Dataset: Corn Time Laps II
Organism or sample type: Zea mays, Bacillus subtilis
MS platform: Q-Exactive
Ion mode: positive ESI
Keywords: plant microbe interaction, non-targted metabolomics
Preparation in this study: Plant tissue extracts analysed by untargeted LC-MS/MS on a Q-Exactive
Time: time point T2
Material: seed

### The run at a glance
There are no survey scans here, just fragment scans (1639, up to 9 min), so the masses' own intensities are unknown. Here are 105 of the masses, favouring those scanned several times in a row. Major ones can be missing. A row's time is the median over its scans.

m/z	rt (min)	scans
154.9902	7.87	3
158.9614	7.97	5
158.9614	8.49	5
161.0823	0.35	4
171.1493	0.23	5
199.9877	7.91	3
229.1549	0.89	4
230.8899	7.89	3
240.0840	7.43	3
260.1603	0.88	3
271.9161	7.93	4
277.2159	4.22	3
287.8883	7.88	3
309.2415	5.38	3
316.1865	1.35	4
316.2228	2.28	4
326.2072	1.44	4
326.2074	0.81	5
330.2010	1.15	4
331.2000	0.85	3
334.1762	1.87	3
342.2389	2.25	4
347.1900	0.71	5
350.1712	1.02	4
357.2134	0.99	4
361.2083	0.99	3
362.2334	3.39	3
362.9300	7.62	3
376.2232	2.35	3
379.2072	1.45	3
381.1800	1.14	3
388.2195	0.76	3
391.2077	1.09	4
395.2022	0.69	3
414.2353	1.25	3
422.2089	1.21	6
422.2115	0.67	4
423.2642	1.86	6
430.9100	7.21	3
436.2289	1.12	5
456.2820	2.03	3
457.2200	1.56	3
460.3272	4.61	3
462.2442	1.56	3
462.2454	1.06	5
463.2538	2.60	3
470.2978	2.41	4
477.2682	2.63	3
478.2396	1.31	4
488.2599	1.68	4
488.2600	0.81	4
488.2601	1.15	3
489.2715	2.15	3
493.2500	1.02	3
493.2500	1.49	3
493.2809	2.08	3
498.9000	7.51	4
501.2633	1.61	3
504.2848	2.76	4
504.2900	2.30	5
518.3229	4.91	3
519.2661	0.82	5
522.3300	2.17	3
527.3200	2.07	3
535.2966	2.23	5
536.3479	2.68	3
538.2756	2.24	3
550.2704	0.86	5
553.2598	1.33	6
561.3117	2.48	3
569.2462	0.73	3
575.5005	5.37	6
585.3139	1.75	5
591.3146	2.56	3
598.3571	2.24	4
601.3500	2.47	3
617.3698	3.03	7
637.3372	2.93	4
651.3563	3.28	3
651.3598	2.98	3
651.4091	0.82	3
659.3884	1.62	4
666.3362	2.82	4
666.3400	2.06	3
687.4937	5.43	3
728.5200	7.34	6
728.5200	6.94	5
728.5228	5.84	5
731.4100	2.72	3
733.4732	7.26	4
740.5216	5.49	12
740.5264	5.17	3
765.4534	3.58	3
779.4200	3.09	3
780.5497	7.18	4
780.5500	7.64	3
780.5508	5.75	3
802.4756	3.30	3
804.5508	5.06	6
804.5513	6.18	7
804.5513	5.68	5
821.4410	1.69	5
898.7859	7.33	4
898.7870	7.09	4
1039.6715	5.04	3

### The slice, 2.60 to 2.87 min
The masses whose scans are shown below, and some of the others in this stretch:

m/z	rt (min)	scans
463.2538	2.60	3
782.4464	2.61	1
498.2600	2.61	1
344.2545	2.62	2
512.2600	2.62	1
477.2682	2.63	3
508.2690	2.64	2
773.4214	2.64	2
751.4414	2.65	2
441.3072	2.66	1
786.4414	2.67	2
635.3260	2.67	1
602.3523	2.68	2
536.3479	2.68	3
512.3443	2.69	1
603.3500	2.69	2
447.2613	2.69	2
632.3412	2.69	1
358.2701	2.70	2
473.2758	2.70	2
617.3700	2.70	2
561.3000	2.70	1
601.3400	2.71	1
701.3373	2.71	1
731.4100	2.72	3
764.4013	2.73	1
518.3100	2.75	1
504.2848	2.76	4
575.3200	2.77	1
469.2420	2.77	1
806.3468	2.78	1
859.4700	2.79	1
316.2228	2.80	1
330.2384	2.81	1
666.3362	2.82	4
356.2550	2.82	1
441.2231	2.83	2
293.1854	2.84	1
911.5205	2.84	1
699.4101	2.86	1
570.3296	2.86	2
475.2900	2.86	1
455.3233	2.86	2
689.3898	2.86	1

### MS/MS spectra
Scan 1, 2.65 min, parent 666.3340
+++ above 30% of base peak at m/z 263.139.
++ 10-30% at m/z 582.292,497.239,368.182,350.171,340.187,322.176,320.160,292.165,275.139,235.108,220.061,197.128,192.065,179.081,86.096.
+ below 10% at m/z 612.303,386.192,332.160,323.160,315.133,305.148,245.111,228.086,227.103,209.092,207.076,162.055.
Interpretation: Ion formula probably C31H48N5O11+. A better scan would help confirm this.
Peaks:
m/z 86.096 C5H12N+
m/z 162.055 C9H8NO2+
m/z 179.081 C9H11N2O2+
m/z 192.065 C10H10NO3+
m/z 197.128 C10H17N2O2+
m/z 207.076 C10H11N2O3+
m/z 209.092 C10H13N2O3+
m/z 227.103 C10H15N2O4+
m/z 228.086 C10H14NO5+
m/z 235.108 C12H15N2O3+
m/z 245.111 C5H17N4O7+
m/z 263.139 C14H19N2O3+
m/z 275.139 C15H19N2O3+
m/z 292.165 C15H22N3O3+
m/z 320.160 C16H22N3O4+
m/z 322.176 C16H24N3O4+
m/z 323.160 C16H23N2O5+
m/z 332.160 C17H22N3O4+
m/z 340.187 C16H26N3O5+
m/z 350.171 C17H24N3O5+
m/z 368.182 C17H26N3O6+
m/z 386.192 C17H28N3O7+
m/z 497.239 C25H37O10+
m/z 612.303 C31H42N5O8+ (loss of 3 H2O)

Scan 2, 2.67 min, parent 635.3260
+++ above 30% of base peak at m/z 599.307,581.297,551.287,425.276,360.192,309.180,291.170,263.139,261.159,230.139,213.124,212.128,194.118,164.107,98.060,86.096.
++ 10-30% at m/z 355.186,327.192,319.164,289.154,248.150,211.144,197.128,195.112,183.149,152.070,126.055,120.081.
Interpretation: Mass differences fit 2 H2O to 599.307, 3 H2O to 581.297. By mass alone: 120.081 C8H10N+, 86.096 C5H12N+. Commonly read as 86.096 (leucine or isoleucine immonium), though other structures fit.

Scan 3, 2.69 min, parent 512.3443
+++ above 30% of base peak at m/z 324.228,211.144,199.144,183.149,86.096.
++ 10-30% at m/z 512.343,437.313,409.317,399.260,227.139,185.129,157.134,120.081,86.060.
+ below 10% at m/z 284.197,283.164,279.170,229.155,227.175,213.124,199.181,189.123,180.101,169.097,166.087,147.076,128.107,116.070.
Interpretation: Likely formula C25H45N5O6 ([M+H]+, ion C25H46N5O6+). Class: Polypeptides.
Peaks:
m/z 86.060 C4H8NO+
m/z 86.096 C5H12N+
m/z 116.070 C5H10NO2+
m/z 120.081 C8H10N+
m/z 128.107 C7H14NO+
m/z 147.076 C5H11N2O3+
m/z 157.134 C8H17N2O+
m/z 166.087 C9H12NO2+
m/z 169.097 C8H13N2O2+
m/z 180.101 C10H14NO2+
m/z 183.149 C10H19N2O+
m/z 185.129 C9H17N2O2+
m/z 189.123 C8H17N2O3+
m/z 199.144 C10H19N2O2+
m/z 199.181 C11H23N2O+
m/z 211.144 C11H19N2O2+
m/z 213.124 C10H17N2O3+
m/z 227.139 C11H19N2O3+
m/z 227.175 C12H23N2O2+
m/z 229.155 C11H21N2O3+
m/z 279.170 C15H23N2O3+
m/z 284.197 C14H26N3O3+
m/z 324.228 C17H30N3O3+
m/z 399.260 C19H35N4O5+
m/z 409.317 C22H41N4O3+
m/z 437.313 C23H41N4O4+ (loss of C2H5NO2)
m/z 512.343 precursor

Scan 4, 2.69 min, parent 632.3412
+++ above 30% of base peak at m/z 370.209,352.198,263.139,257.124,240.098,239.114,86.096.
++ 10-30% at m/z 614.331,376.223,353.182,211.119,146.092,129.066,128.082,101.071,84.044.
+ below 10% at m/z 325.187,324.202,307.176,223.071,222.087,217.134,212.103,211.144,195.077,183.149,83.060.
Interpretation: Likely formula C30H45N7O8 ([M+H]+, ion C30H46N7O8+). Class: Polypeptides.
Peaks:
m/z 83.060 C4H7N2+
m/z 84.044 C4H6NO+
m/z 86.096 C5H12N+
m/z 101.071 C4H9N2O+
m/z 128.082 C5H10N3O+
m/z 129.066 C5H9N2O2+
m/z 146.092 C5H12N3O2+
m/z 195.077 C9H11N2O3+
m/z 211.144 C11H19N2O2+
m/z 212.103 C9H14N3O3+
m/z 222.087 C10H12N3O3+
m/z 263.139 C14H19N2O3+
m/z 353.182 C16H25N4O5+
m/z 370.209 C16H28N5O5+
m/z 614.331 C30H44N7O7+ (loss of H2O)

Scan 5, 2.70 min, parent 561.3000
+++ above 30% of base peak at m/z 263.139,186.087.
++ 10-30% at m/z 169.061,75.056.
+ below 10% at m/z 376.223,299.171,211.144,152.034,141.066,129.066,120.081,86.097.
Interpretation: Likely formula C27H40N6O7 ([M+H]+, ion C27H41N6O7+).
Peaks:
m/z 75.056 C2H7N2O+
m/z 86.097 C5H12N+
m/z 120.081 C8H10N+
m/z 129.066 C5H9N2O2+
m/z 169.061 C7H9N2O3+
m/z 186.087 C7H12N3O3+
m/z 263.139 C14H19N2O3+
m/z 299.171 C13H23N4O4+
m/z 376.223 C20H30N3O4+

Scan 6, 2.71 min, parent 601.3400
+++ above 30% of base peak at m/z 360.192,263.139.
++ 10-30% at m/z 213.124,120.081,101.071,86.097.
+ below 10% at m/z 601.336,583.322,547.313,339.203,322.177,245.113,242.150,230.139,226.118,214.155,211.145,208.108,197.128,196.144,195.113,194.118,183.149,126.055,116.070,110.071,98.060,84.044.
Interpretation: Ion formula probably C28H49N4O10+. A better scan would help confirm this.
Peaks:
m/z 84.044 C4H6NO+
m/z 86.097 C5H12N+
m/z 98.060 C5H8NO+
m/z 101.071 C4H9N2O+
m/z 110.071 C5H8N3+
m/z 116.070 C5H10NO2+
m/z 120.081 C8H10N+
m/z 126.055 C6H8NO2+
m/z 183.149 C10H19N2O+
m/z 195.113 C10H15N2O2+
m/z 196.144 C10H18N3O+
m/z 197.128 C10H17N2O2+
m/z 208.108 C10H14N3O2+
m/z 211.145 C11H19N2O2+
m/z 213.124 C10H17N2O3+
m/z 214.155 C10H20N3O2+
m/z 226.118 C10H16N3O3+
m/z 230.139 C11H20NO4+
m/z 242.150 C11H20N3O3+
m/z 245.113 C10H17N2O5+
m/z 263.139 C14H19N2O3+
m/z 322.177 C16H24N3O4+

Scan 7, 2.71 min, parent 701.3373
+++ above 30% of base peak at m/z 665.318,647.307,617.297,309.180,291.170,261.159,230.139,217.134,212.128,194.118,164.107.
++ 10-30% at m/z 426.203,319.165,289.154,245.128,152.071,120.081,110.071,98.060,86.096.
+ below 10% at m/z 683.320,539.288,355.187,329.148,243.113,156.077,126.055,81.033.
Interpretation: Mass differences fit 2 H2O to 665.318, 3 H2O to 647.307. By mass alone: 120.081 C8H10N+, 86.096 C5H12N+. Commonly read as 120.081 (phenylalanine immonium), 86.096 (leucine or isoleucine immonium), though other structures fit.

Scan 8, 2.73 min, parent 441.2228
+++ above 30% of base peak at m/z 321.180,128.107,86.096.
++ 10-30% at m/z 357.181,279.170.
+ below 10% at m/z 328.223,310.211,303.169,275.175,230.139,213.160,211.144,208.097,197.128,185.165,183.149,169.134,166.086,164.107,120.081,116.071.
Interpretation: Likely formula C21H32N2O8 ([M+H]+, ion C21H33N2O8+).
Possible structures for C21H32N2O8 [M+H]+ (probability):
CC(C)CC(NC1OC(CO)C(O)C(O)C1O)C(=O)NC(Cc1ccccc1)C(=O)O (in silico), p=11%
none of these, p=89%
Peaks:
m/z 86.096 C5H12N+
m/z 120.081 C8H10N+
m/z 128.107 C7H14NO+
m/z 164.107 C10H14NO+
m/z 166.086 C9H12NO2+
m/z 169.134 C9H17N2O+
m/z 183.149 C10H19N2O+
m/z 185.165 C10H21N2O+
m/z 197.128 C10H17N2O2+
m/z 208.097 C11H14NO3+
m/z 211.144 C11H19N2O2+
m/z 213.160 C11H21N2O2+
m/z 230.139 C11H20NO4+
m/z 275.175 C16H23N2O2+
m/z 279.170 C15H23N2O3+
m/z 303.169 C17H23N2O3+
m/z 321.180 C17H25N2O4+
m/z 357.181 C20H25N2O4+

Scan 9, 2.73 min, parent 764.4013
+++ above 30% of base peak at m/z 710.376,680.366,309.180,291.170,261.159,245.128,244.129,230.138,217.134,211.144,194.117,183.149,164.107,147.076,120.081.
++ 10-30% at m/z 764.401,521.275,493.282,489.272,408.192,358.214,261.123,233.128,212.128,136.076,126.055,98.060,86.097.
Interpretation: By mass alone: 147.076 C5H11N2O3+, 120.081 C8H10N+, 86.097 C5H12N+. Commonly read as 120.081 (phenylalanine immonium), 86.097 (leucine or isoleucine immonium), though other structures fit.

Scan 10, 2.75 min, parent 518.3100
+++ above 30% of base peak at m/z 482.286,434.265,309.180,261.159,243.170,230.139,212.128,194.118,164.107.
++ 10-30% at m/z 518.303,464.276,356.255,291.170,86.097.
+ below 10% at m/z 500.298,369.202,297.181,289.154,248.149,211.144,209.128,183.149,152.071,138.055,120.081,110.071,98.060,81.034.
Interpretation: Mass differences fit C6H10O5 to 356.255. By mass alone: 120.081 C8H10N+, 86.097 C5H12N+. Commonly read as 86.097 (leucine or isoleucine immonium), though other structures fit.

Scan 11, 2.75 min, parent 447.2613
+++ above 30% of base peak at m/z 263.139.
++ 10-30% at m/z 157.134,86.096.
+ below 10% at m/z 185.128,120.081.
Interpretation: Likely formula C23H34N4O5 ([M+H]+, ion C23H35N4O5+). A better scan would help confirm this.
Peaks:
m/z 86.096 C5H12N+
m/z 120.081 C8H10N+
m/z 157.134 C8H17N2O+
m/z 263.139 C14H19N2O3+

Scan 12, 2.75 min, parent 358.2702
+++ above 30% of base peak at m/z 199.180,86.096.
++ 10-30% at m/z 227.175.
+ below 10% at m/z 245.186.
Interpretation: Likely formula C18H35N3O4 ([M+H]+, ion C18H36N3O4+).
Possible structures for C18H35N3O4 [M+H]+ (probability):
Leu-leu-leu, CC(C)CC(N)C(=O)NC(CC(C)C)C(=O)NC(CC(C)C)C(=O)O, p=15%
Ile-Ile-Ile, CCC(C)C(N)C(=O)NC(C(=O)NC(C(=O)O)C(C)CC)C(C)CC, p=4%
none of these, p=81%
Peaks:
m/z 86.096 C5H12N+
m/z 199.180 C11H23N2O+
m/z 227.175 C12H23N2O2+
m/z 245.186 C12H25N2O3+

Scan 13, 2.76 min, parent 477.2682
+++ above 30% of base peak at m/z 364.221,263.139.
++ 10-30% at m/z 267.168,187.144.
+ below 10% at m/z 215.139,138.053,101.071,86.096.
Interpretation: Likely formula C24H36N4O6 ([M+H]+, ion C24H37N4O6+).
Possible structures for C24H36N4O6 [M+H]+ (probability):
CCC(C)C(NC(=O)C(N)C(C)O)C(=O)N1CCCC1C(=O)NC(Cc1ccccc1)C(=O)O (in silico), p=12%
CC(C)CC(NC(=O)C(N)C(C)O)C(=O)N1CCCC1C(=O)NC(Cc1ccccc1)C(=O)O (in silico), p=7%
none of these, p=81%
Peaks:
m/z 86.096 C5H12N+
m/z 101.071 C4H9N2O+
m/z 187.144 C9H19N2O2+
m/z 263.139 C14H19N2O3+
m/z 364.221 C19H30N3O4+

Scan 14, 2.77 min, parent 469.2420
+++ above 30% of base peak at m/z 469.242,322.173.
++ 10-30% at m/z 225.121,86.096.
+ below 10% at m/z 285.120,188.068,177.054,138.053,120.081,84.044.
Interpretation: Elutes with scan 11, and together they fit one molecule, C23H34N4O5, as [M+H]+ there and [M+Na]+ here. The ion is then C23H34N4NaO5+.
Peaks:
m/z 84.044 C4H6NO+
m/z 86.096 C5H12N+
m/z 120.081 C8H10N+
m/z 138.053 C5H9NNaO2+
m/z 177.054 C10H9O3+
m/z 188.068 C9H11NNaO2+
m/z 322.173 C14H25N3NaO4+
m/z 469.242 precursor

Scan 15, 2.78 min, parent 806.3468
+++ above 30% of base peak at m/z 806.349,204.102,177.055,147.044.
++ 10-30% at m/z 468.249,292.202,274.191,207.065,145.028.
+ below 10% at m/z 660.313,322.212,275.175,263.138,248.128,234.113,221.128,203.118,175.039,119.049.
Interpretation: Likely formula C42H51N3O13 ([M+H]+, ion C42H52N3O13+).
Peaks:
m/z 145.028 C9H5O2+
m/z 147.044 C9H7O2+
m/z 175.039 C10H7O3+
m/z 177.055 C10H9O3+
m/z 203.118 C12H15N2O+
m/z 204.102 C12H14NO2+
m/z 207.065 C11H11O4+
m/z 221.128 C12H17N2O2+
m/z 234.113 C13H16NO3+
m/z 274.191 C16H24N3O+
m/z 275.175 C16H23N2O2+
m/z 292.202 C16H26N3O2+
m/z 322.212 C17H28N3O3+
m/z 468.249 C26H34N3O5+
m/z 806.349 precursor

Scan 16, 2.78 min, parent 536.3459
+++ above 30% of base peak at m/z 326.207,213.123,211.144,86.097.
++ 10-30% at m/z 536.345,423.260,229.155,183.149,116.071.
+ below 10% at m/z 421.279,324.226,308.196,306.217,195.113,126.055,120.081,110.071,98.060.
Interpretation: Likely formula C27H45N5O6 ([M+H]+, ion C27H46N5O6+). A better scan would help confirm this.
Peaks:
m/z 86.097 C5H12N+
m/z 98.060 C5H8NO+
m/z 110.071 C5H8N3+
m/z 116.071 C5H10NO2+
m/z 126.055 C6H8NO2+
m/z 183.149 C10H19N2O+
m/z 195.113 C10H15N2O2+
m/z 211.144 C11H19N2O2+
m/z 213.123 C10H17N2O3+
m/z 229.155 C11H21N2O3+
m/z 308.196 C16H26N3O3+
m/z 326.207 C16H28N3O4+
m/z 423.260 C21H35N4O5+
m/z 536.345 precursor

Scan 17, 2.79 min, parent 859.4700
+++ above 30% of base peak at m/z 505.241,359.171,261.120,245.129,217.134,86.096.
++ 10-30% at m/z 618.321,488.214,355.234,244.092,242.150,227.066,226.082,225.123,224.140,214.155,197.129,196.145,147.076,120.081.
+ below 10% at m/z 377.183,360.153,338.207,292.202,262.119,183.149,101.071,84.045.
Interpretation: Likely formula C40H62N10O11 ([M+H]+, ion C40H63N10O11+).
Peaks:
m/z 84.045 C4H6NO+
m/z 86.096 C5H12N+
m/z 101.071 C4H9N2O+
m/z 120.081 C8H10N+
m/z 147.076 C5H11N2O3+
m/z 183.149 C10H19N2O+
m/z 196.145 C10H18N3O+
m/z 197.129 C10H17N2O2+
m/z 214.155 C10H20N3O2+
m/z 217.134 C13H17N2O+
m/z 224.140 C11H18N3O2+
m/z 225.123 C11H17N2O3+
m/z 242.150 C11H20N3O3+
m/z 245.129 C14H17N2O2+
m/z 262.119 C13H16N3O3+
m/z 292.202 C16H26N3O2+

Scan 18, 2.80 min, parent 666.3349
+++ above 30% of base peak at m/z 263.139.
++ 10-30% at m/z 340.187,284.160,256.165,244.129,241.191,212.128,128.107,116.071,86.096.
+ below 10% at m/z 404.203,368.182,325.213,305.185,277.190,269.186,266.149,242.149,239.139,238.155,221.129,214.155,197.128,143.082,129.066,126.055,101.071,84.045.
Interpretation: Likely formula C31H47N5O11 ([M+H]+, ion C31H48N5O11+).
Peaks:
m/z 84.045 C4H6NO+
m/z 86.096 C5H12N+
m/z 101.071 C4H9N2O+
m/z 116.071 C5H10NO2+
m/z 126.055 C6H8NO2+
m/z 128.107 C7H14NO+
m/z 129.066 C5H9N2O2+
m/z 143.082 C6H11N2O2+
m/z 197.128 C10H17N2O2+
m/z 212.128 C11H18NO3+
m/z 214.155 C10H20N3O2+
m/z 221.129 C12H17N2O2+
m/z 238.155 C12H20N3O2+
m/z 239.139 C12H19N2O3+
m/z 241.191 C13H25N2O2+
m/z 242.149 C11H20N3O3+
m/z 244.129 C10H18N3O4+
m/z 256.165 C12H22N3O3+
m/z 263.139 C14H19N2O3+
m/z 266.149 C13H20N3O3+
m/z 269.186 C14H25N2O3+
m/z 277.190 C16H25N2O2+
m/z 284.160 C13H22N3O4+
m/z 305.185 C17H25N2O3+
m/z 325.213 C17H29N2O4+
m/z 340.187 C16H26N3O5+
m/z 368.182 C17H26N3O6+
m/z 404.203 C17H30N3O8+

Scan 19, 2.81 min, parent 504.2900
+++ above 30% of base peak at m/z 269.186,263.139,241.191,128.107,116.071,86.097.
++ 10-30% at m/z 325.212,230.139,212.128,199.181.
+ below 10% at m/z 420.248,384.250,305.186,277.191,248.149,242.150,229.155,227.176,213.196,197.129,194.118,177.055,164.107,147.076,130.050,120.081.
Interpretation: Likely formula C23H41N3O9 ([M+H]+, ion C23H42N3O9+).
Peaks:
m/z 86.097 C5H12N+
m/z 116.071 C5H10NO2+
m/z 128.107 C7H14NO+
m/z 130.050 C5H8NO3+
m/z 147.076 C5H11N2O3+
m/z 177.055 C10H9O3+
m/z 194.118 C11H16NO2+
m/z 199.181 C11H23N2O+
m/z 212.128 C11H18NO3+
m/z 227.176 C12H23N2O2+
m/z 229.155 C11H21N2O3+
m/z 230.139 C11H20NO4+
m/z 241.191 C13H25N2O2+
m/z 248.149 C11H22NO5+
m/z 263.139 C14H19N2O3+
m/z 269.186 C14H25N2O3+
m/z 277.191 C16H25N2O2+
m/z 325.212 C17H29N2O4+
m/z 384.250 C19H34N3O5+

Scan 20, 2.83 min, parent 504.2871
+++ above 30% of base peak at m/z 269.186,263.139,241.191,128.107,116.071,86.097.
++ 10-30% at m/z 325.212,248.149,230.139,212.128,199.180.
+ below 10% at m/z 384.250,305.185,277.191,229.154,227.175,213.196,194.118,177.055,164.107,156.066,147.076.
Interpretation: Likely formula C23H41N3O9 ([M+H]+, ion C23H42N3O9+).
Peaks:
m/z 86.097 C5H12N+
m/z 116.071 C5H10NO2+
m/z 128.107 C7H14NO+
m/z 177.055 C10H9O3+
m/z 199.180 C11H23N2O+
m/z 212.128 C11H18NO3+
m/z 213.196 C12H25N2O+
m/z 227.175 C12H23N2O2+
m/z 230.139 C11H20NO4+
m/z 241.191 C13H25N2O2+
m/z 248.149 C11H22NO5+
m/z 263.139 C14H19N2O3+
m/z 269.186 C14H25N2O3+
m/z 277.191 C16H25N2O2+
m/z 325.212 C17H29N2O4+
m/z 384.250 C19H34N3O5+

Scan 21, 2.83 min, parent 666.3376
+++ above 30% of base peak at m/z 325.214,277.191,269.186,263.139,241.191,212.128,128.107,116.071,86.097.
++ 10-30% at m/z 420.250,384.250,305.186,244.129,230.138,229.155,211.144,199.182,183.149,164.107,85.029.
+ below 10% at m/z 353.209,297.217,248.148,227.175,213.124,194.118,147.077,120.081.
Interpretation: Likely formula C31H47N5O11 ([M+H]+, ion C31H48N5O11+). A better scan would help confirm this.
Peaks:
m/z 85.029 C4H5O2+
m/z 86.097 C5H12N+
m/z 116.071 C5H10NO2+
m/z 120.081 C8H10N+
m/z 128.107 C7H14NO+
m/z 147.077 C5H11N2O3+
m/z 164.107 C10H14NO+
m/z 183.149 C10H19N2O+
m/z 194.118 C11H16NO2+
m/z 199.182 C11H23N2O+
m/z 211.144 C11H19N2O2+
m/z 212.128 C11H18NO3+
m/z 213.124 C10H17N2O3+
m/z 227.175 C12H23N2O2+
m/z 229.155 C11H21N2O3+
m/z 230.138 C11H20NO4+
m/z 241.191 C13H25N2O2+
m/z 244.129 C10H18N3O4+
m/z 248.148 C11H22NO5+
m/z 263.139 C14H19N2O3+
m/z 269.186 C14H25N2O3+
m/z 277.191 C16H25N2O2+
m/z 297.217 C16H29N2O3+
m/z 305.186 C17H25N2O3+
m/z 325.214 C17H29N2O4+
m/z 384.250 C19H34N3O5+
m/z 420.250 C22H34N3O5+

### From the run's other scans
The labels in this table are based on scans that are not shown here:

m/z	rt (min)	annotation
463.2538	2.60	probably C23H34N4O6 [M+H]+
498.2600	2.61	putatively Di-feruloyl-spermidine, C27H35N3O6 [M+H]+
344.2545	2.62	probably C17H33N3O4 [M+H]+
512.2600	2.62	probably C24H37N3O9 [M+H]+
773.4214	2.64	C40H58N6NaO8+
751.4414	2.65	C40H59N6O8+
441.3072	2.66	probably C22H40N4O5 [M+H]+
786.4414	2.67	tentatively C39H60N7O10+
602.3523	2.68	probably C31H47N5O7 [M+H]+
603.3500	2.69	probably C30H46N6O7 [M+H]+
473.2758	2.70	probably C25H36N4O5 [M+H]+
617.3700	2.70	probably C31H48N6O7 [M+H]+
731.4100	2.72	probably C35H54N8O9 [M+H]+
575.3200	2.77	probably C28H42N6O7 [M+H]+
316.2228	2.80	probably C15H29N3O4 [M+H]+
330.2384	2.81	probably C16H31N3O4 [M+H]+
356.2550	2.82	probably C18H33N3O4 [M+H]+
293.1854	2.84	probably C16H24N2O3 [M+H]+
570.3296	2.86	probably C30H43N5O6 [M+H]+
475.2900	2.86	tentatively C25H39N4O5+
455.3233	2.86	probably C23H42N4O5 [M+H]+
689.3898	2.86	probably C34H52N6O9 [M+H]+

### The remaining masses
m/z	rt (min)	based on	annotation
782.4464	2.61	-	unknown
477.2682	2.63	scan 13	probably C24H36N4O6 [M+H]+
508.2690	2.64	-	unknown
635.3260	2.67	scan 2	unknown
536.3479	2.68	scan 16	probably C27H45N5O6 [M+H]+
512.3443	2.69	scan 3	probably C25H45N5O6 [M+H]+
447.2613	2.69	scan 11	probably C23H34N4O5 [M+H]+
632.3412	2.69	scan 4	probably C30H45N7O8 [M+H]+
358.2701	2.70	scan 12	probably C18H35N3O4 [M+H]+
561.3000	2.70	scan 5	probably C27H40N6O7 [M+H]+
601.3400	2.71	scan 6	tentatively C28H49N4O10+
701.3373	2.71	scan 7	unknown
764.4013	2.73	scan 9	unknown
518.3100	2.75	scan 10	unknown
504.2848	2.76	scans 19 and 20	probably C23H41N3O9 [M+H]+
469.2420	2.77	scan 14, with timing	probably [M+Na]+ of the molecule that gives 447.2613 (C23H34N4O5)
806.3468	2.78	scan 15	probably C42H51N3O13 [M+H]+
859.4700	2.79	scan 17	probably C40H62N10O11 [M+H]+
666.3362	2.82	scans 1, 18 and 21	probably C31H47N5O11 [M+H]+
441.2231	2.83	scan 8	probably C21H32N2O8 [M+H]+
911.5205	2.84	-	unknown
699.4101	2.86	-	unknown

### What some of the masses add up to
- At 2.69 min, 2 masses probably come from one molecule, C23H34N4O5: 447.2613 [M+H]+ and 469.2420 [M+Na]+.